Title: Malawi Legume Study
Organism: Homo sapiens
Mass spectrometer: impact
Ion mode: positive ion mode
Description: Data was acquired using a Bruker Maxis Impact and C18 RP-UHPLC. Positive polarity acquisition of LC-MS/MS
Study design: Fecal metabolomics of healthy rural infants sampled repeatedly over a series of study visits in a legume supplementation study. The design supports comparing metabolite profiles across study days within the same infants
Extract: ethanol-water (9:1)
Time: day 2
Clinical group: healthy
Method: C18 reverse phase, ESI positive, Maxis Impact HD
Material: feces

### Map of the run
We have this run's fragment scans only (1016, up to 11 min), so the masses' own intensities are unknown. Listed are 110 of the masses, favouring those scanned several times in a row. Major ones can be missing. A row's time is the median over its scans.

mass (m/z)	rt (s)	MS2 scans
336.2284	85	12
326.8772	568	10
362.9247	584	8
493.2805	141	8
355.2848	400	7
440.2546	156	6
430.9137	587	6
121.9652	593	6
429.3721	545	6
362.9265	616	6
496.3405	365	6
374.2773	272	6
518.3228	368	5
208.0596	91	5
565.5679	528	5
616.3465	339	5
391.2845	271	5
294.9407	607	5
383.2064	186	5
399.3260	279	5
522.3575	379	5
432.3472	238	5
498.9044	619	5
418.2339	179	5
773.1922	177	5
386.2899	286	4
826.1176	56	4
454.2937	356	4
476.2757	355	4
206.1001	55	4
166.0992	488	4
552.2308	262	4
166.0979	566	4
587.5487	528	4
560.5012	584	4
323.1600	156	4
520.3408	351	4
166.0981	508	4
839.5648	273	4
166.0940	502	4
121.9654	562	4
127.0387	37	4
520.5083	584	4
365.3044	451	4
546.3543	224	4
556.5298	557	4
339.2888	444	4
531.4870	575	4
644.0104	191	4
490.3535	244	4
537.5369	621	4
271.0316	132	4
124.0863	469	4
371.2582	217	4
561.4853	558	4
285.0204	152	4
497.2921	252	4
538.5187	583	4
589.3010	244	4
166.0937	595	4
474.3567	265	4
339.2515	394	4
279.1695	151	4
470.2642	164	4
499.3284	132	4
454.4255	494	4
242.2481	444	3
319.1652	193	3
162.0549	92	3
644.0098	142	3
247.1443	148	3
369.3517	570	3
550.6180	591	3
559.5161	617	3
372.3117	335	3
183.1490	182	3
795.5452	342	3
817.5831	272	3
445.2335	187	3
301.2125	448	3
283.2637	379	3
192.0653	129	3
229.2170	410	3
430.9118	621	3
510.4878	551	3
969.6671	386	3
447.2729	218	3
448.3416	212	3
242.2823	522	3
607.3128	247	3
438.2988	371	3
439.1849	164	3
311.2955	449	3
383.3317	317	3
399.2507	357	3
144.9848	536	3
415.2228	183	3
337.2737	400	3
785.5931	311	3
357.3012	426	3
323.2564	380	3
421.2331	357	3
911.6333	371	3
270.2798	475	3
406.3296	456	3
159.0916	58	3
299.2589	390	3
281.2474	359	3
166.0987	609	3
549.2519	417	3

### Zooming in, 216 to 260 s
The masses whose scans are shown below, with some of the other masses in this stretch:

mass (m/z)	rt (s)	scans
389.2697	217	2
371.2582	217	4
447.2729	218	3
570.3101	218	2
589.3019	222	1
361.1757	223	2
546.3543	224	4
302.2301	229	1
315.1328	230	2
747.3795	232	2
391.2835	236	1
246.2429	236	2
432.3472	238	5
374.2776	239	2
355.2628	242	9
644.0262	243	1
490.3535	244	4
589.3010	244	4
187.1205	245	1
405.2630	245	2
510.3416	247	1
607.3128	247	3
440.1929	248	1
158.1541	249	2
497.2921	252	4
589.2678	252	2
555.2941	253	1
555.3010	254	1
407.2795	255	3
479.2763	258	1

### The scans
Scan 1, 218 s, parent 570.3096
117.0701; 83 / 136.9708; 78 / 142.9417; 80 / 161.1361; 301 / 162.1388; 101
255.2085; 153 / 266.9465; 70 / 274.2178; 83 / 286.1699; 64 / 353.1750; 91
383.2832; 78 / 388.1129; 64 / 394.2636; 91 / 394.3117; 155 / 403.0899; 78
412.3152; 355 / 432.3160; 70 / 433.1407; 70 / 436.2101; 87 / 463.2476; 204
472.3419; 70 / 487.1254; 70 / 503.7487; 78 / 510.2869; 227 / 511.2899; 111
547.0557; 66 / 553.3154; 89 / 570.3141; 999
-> Ion formula probably C29H48NO8S+. (p = 0.57).
Assigned peaks:
- 570.3141 = C29H48NO8S+ precursor
- 510.2869 = C27H44NO6S+ (C2H4O2 lost)
- 472.3419 = C29H46NO4+ (H2O4S lost)
- 394.2636 = C19H40NO5S+
- 161.1361 = C9H21S+
- 117.0701 = C9H9+

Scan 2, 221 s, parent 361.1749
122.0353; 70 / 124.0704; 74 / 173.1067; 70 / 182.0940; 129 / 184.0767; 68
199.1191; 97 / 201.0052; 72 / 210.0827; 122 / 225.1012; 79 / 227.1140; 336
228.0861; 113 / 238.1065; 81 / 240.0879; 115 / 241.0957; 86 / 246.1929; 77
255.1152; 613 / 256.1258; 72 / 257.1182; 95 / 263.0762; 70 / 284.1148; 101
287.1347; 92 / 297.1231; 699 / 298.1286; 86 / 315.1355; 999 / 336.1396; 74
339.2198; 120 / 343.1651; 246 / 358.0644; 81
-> Ion formula probably C19H25N2O5+. (p = 0.58).
Assigned peaks:
- 343.1651 = C19H23N2O4+ (H2O lost)
- 315.1355 = C17H19N2O4+ (C2H6O lost)
- 297.1231 = C17H17N2O3+
- 241.0957 = C14H13N2O2+
- 240.0879 = C11H14NO5+
- 238.1065 = C12H16NO4+
- 228.0861 = C10H14NO5+
- 225.1012 = C14H13N2O+
- 184.0767 = C12H10NO+
- 173.1067 = C11H13N2+
Chance of each structure for C19H24N2O5 [M+H]+:
- 38% CCOC(=O)C(=NO)C1=NC2(CCCC2)Cc2cc(OC)c(OC)cc21
- 62% other

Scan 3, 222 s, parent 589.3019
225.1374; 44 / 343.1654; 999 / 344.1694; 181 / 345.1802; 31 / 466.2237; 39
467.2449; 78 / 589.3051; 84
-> Ion formula probably C33H41N4O6+. (p = 0.64). Class: Tetrapyrroles and derivatives.
Assigned peaks:
- 589.3051 = C33H41N4O6+ precursor
- 343.1654 = C19H23N2O4+
- 225.1374 = C15H17N2+
Chance of each structure for C33H40N4O6 [M+H]+:
- 50% C=CC1=C(C)C(CC2=NC(=Cc3[nH]c(CC4NC(=O)C(C)=C4CC)c(C)c3CCC(=O)O)C(CCC(=O)O)=C2C)NC1=O
- 50% other

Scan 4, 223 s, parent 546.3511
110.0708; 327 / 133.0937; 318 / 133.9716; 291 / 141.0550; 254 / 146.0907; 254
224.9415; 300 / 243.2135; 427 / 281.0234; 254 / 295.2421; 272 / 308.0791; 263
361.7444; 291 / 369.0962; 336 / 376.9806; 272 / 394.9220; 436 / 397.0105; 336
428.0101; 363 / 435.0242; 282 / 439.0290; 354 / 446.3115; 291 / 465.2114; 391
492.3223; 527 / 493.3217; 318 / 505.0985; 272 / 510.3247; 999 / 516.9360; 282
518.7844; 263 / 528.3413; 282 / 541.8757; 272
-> Mass differences fit H2O to 528.3413, 3 H2O to 492.3223. No confident formula. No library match.

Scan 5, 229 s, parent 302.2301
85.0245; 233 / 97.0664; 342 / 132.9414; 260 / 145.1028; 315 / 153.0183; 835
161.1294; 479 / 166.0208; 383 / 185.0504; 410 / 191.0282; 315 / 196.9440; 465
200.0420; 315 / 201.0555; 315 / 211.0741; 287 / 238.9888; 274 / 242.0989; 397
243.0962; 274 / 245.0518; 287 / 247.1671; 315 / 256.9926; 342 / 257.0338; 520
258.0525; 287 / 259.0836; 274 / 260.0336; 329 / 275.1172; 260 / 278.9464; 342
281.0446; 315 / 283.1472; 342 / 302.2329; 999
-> Ion formula probably C16H32NO4+. A better scan would help confirm this. Some main peaks are unassigned, so the spectrum may be mixed.

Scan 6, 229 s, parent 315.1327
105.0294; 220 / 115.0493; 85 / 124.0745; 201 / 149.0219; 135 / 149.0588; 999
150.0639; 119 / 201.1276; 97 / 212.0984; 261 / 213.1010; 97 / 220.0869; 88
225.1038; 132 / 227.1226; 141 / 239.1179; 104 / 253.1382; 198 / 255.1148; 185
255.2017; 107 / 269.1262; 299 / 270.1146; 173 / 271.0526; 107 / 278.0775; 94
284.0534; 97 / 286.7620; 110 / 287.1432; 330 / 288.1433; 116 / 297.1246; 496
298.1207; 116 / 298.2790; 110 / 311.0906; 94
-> Likely formula C17H18N2O4 ([M+H]+, ion C17H19N2O4+). A better scan would help confirm this. (p = 0.76).
Assigned peaks:
- 297.1246 = C17H17N2O3+ (H2O lost)
- 270.1146 = C16H16NO3+ (CH3NO lost)
- 255.1148 = C15H15N2O2+ (C2H4O2 lost)
- 239.1179 = C15H15N2O+ (C2H4O3 lost)
- 225.1038 = C14H13N2O+ (C3H6O3 lost)
- 201.1276 = C14H17O+
- 149.0588 = C9H9O2+
- 124.0745 = C7H10NO+
- 115.0493 = C4H7N2O2+
- 105.0294 = C2H5N2O3+
Chance of each structure for C17H18N2O4 [M+H]+:
- 21% C=CC1=C(C)C(=O)NC1=Cc1[nH]c(C=O)c(CCC(=O)O)c1C
- 17% C=CC1=C(C)C(=Cc2[nH]c(C=O)c(CCC(=O)O)c2C)NC1=O
- 3% CC(=O)C1=C(C)NC(C)=C(C(C)=O)C1c1cccc([N+](=O)[O-])c1
- 59% other

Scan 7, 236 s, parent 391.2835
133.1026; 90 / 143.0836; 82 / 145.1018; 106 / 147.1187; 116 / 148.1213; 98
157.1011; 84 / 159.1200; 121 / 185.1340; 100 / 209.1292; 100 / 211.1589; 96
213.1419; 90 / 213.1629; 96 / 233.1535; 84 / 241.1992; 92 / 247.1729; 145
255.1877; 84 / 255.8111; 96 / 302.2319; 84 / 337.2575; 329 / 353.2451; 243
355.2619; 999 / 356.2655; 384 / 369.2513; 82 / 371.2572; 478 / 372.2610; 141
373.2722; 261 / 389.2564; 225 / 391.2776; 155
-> Composition C24H39O4+; not identified further.

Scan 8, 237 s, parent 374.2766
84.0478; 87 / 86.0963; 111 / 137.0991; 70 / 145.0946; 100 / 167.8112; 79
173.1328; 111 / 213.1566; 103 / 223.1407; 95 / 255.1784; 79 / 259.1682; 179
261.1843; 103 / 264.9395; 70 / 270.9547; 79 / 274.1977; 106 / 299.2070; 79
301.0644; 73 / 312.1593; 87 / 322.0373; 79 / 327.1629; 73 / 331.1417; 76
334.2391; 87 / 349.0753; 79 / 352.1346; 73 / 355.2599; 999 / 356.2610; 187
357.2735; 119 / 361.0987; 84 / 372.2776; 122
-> Low-mass fragments fit 173.1328 C13H17+, 86.0963 C5H12N+. No confident formula. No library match.

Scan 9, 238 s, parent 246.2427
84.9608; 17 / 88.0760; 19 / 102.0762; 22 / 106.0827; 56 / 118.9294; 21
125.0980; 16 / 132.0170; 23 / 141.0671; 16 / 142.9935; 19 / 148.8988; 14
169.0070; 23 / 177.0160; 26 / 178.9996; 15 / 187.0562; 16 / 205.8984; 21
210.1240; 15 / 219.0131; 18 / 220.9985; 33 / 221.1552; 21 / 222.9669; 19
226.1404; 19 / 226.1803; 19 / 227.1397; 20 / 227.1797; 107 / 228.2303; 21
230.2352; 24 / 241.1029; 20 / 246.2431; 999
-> Ion formula probably C14H32NO2+.

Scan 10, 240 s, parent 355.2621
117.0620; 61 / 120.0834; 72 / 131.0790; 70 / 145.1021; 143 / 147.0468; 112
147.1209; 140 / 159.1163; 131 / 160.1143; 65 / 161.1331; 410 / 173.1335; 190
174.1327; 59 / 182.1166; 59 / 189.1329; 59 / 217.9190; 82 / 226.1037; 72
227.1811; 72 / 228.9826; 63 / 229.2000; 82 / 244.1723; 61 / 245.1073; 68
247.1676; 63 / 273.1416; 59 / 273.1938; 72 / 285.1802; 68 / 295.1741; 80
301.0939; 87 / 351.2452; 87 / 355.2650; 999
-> Ion formula probably C24H35O2+.

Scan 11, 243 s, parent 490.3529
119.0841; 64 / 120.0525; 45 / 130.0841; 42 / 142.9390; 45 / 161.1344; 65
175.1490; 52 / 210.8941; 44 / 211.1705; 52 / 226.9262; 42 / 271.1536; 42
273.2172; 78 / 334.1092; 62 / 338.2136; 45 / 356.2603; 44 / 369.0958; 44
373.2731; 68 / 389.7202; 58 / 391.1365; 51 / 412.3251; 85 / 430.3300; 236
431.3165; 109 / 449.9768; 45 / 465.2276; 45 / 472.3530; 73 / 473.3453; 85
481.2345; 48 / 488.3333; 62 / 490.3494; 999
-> Ion formula probably C29H48NO5+.

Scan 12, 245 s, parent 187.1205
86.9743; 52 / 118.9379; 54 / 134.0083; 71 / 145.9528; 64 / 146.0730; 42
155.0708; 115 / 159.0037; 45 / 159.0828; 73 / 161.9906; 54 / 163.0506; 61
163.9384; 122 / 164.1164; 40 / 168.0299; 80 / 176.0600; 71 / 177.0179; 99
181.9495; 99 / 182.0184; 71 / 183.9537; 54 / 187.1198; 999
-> Composition C10H16N2Na+; not identified further. This ion alone may not settle the call.

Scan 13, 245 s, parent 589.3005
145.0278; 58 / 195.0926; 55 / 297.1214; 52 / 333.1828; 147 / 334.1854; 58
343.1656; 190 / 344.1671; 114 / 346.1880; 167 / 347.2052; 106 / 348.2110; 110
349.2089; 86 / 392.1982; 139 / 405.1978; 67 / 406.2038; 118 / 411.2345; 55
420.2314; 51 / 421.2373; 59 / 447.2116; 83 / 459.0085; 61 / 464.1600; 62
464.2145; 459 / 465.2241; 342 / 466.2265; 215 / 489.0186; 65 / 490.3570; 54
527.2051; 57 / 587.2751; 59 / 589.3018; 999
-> Ion formula probably C33H41N4O6+. (p = 0.58).
Assigned peaks:
- 589.3018 = C33H41N4O6+ precursor
- 465.2241 = C28H33O6+
- 464.2145 = C26H30N3O5+
- 411.2345 = C29H31O2+
- 349.2089 = C14H29N4O6+
- 348.2110 = C15H30N3O6+
- 344.1671 = C23H22NO2+
- 343.1656 = C19H23N2O4+
- 195.0926 = C13H11N2+
- 145.0278 = C9H5O2+
Chance of each structure for C33H40N4O6 [M+H]+:
- 38% C=CC1=C(C)C(CC2=NC(=Cc3[nH]c(CC4NC(=O)C(C)=C4CC)c(C)c3CCC(=O)O)C(CCC(=O)O)=C2C)NC1=O
- 62% other

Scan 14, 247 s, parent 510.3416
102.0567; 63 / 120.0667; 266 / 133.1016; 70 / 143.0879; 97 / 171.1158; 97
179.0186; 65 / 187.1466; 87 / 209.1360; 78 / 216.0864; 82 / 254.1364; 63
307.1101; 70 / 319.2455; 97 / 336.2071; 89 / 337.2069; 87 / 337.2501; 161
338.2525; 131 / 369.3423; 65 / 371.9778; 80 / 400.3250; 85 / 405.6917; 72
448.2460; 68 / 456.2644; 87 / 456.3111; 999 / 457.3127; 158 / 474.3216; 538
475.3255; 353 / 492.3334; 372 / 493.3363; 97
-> [M+H]+ of C28H47NO7; a weak lead is Thr-CA, CC(O)C(NC(=O)CCC(C)C1CCC2C3C(O)CC4CC(O)CCC4(C)C3CC(O)C12C)C(=O)O or something close to it. (p = 0.55). Class: Steroids and steroid derivatives.
Assigned peaks:
- 492.3334 = C28H46NO6+ (H2O lost)
- 474.3216 = C28H44NO5+ (2 H2O lost)
- 456.3111 = C28H42NO4+ (3 H2O lost)
- 338.2525 = C16H36NO6+
- 319.2455 = C17H35O5+
- 216.0864 = C9H14NO5+
- 179.0186 = C5H7O7+
- 171.1158 = C13H15+
- 133.1016 = C10H13+
- 120.0667 = C4H10NO3+

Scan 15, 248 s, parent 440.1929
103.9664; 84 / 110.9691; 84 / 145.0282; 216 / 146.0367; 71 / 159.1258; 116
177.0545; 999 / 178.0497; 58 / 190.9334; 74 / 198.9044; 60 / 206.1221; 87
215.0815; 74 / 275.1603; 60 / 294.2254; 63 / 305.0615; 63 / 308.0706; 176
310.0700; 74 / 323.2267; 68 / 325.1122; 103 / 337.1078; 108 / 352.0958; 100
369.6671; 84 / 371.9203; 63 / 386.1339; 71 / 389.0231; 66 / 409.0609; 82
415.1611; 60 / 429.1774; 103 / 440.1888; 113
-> Ion formula probably C21H30NO9+. A better scan would help confirm this. (p = 0.72).
Assigned peaks:
- 440.1888 = C21H30NO9+ precursor
- 337.1078 = C20H17O5+
- 178.0497 = C9H8NO3+
- 177.0545 = C10H9O3+
- 145.0282 = C9H5O2+

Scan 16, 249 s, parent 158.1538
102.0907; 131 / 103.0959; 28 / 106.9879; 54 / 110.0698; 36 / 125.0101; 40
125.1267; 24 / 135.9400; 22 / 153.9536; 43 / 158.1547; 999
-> Likely formula C9H19NO ([M+H]+, ion C9H20NO+).

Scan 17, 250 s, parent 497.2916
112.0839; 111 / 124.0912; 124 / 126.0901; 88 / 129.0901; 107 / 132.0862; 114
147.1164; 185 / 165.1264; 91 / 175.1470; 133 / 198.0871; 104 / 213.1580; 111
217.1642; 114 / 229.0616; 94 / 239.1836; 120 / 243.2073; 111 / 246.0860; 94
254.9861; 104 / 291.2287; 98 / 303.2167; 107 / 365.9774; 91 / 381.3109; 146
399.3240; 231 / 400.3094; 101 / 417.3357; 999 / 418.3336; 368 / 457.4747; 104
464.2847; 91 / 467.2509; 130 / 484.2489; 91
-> Composition C27H45O6S+; not identified further. A better scan would help confirm this. (p = 0.91).
Assigned peaks:
- 417.3357 = C27H45O3+ (SO3 lost)
- 399.3240 = C27H43O2+ (H2O4S lost)
- 239.1836 = C15H27S+
- 175.1470 = C13H19+
- 165.1264 = C11H17O+
- 147.1164 = C11H15+
- 129.0901 = C7H13O2+

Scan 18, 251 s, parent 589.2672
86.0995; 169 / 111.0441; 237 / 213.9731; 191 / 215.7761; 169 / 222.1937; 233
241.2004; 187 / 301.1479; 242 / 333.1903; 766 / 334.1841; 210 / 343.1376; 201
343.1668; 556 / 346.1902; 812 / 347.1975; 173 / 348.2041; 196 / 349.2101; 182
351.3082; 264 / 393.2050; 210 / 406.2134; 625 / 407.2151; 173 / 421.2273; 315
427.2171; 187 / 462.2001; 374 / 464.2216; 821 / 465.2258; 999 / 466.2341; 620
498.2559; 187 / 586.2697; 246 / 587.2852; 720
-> Mass differences fit C6H10O5 to 427.2171. No confident formula. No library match.

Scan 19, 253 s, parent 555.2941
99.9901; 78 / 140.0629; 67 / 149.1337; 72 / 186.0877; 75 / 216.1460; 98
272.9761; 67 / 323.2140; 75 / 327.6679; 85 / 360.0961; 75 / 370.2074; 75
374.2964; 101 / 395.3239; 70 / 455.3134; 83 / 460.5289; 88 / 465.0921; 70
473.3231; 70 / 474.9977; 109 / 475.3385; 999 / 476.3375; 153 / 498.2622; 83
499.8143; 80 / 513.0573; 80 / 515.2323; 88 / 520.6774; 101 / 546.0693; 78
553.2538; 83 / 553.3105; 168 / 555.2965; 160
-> Ion formula probably C27H48NaO8S+. A better scan would help confirm this. (p = 0.76).
Assigned peaks:
- 555.2965 = C27H48NaO8S+ precursor
- 475.3385 = C27H48NaO5+ (SO3 lost)
- 473.3231 = C27H46NaO5+ (H2O3S lost)
- 149.1337 = C11H17+

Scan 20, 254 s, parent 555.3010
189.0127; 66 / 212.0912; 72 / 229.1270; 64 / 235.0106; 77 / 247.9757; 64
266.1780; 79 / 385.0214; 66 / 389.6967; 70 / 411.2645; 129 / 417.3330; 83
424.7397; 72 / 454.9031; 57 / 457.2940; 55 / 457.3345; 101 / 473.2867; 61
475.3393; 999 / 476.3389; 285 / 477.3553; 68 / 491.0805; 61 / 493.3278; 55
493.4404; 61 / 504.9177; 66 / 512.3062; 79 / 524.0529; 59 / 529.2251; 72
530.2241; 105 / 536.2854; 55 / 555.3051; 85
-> Ion formula probably C27H48NaO8S+. A better scan would help confirm this. (p = 0.74).
Assigned peaks:
- 475.3393 = C27H48NaO5+ (SO3 lost)
- 417.3330 = C25H46NaO3+
- 229.1270 = C12H21O2S+

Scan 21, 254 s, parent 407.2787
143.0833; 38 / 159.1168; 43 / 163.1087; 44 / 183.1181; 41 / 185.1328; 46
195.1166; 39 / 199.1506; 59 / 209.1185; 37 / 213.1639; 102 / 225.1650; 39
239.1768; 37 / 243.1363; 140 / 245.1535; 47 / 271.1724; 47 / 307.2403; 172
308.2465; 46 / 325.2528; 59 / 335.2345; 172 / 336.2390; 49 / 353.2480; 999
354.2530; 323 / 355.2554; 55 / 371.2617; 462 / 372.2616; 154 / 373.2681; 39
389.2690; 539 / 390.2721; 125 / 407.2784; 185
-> Tentatively 3-alpha-7-beta-12-keto, CC(CCC(=O)O)C1CCC2C3C(O)CC4CC(O)CCC4(C)C3CC(=O)C12C (C24H38O5, [M+H]+). (p = 0.56). Class: Steroids and steroid derivatives.
Assigned peaks:
- 407.2784 = C24H39O5+ precursor
- 389.2690 = C24H37O4+ (H2O lost)
- 353.2480 = C24H33O2+ (3 H2O lost)
- 335.2345 = C24H31O+
- 325.2528 = C23H33O+
- 307.2403 = C23H31+
- 245.1535 = C16H21O2+
- 213.1639 = C16H21+
- 185.1328 = C14H17+
- 183.1181 = C14H15+
- 159.1168 = C12H15+
Chance of each structure for C24H38O5 [M+H]+:
- 56% 3-alpha-7-beta-12-keto, CC(CCC(=O)O)C1CCC2C3C(O)CC4CC(O)CCC4(C)C3CC(=O)C12C
- 5% 3alpha,12beta-Dihydroxy-11-oxo-5beta-cholan-24-oic Acid, CC(CCC(=O)O)C1CCC2C3CCC4CC(O)CCC4(C)C3C(=O)C(O)C12C
- 4% CC(CCC(=O)O)C1CC(=O)C2C3CCC4CC(O)CCC4(C)C3CC(O)C12C
- 35% other

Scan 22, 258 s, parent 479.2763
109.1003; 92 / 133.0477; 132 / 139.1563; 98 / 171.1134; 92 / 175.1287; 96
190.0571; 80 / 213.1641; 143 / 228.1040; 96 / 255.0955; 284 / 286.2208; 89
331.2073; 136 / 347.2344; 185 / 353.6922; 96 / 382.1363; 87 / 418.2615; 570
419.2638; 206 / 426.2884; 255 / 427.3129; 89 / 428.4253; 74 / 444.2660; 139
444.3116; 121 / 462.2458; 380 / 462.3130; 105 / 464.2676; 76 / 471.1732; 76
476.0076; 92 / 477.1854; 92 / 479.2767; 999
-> Ion formula probably C25H39N2O7+. A better scan would help confirm this.

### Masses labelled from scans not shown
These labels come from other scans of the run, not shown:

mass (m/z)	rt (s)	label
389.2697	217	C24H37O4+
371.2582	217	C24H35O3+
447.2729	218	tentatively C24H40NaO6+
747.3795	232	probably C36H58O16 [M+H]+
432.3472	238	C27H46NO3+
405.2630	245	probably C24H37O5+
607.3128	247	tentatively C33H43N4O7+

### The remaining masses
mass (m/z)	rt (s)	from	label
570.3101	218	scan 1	tentatively C29H48NO8S+
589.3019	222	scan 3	tentatively C33H41N4O6+
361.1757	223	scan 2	tentatively C19H25N2O5+
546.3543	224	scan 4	unknown
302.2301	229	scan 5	tentatively C16H32NO4+ (the spectrum may be mixed)
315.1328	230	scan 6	probably C17H18N2O4 [M+H]+
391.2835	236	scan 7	probably C24H39O4+
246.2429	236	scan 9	tentatively C14H32NO2+
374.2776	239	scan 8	unknown
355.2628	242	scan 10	tentatively C24H35O2+
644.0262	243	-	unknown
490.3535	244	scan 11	tentatively C29H48NO5+
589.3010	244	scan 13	tentatively C33H41N4O6+
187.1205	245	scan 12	probably C10H16N2Na+
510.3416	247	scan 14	tentatively Thr-CA or an isomer, C28H47NO7 [M+H]+
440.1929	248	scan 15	tentatively C21H30NO9+
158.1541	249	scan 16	probably C9H19NO [M+H]+
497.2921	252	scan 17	probably C27H45O6S+
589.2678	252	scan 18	unknown
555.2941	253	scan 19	tentatively C27H48NaO8S+
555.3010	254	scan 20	tentatively C27H48NaO8S+
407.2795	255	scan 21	tentatively 3-alpha-7-beta-12-keto, C24H38O5 [M+H]+
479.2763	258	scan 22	tentatively C25H39N2O7+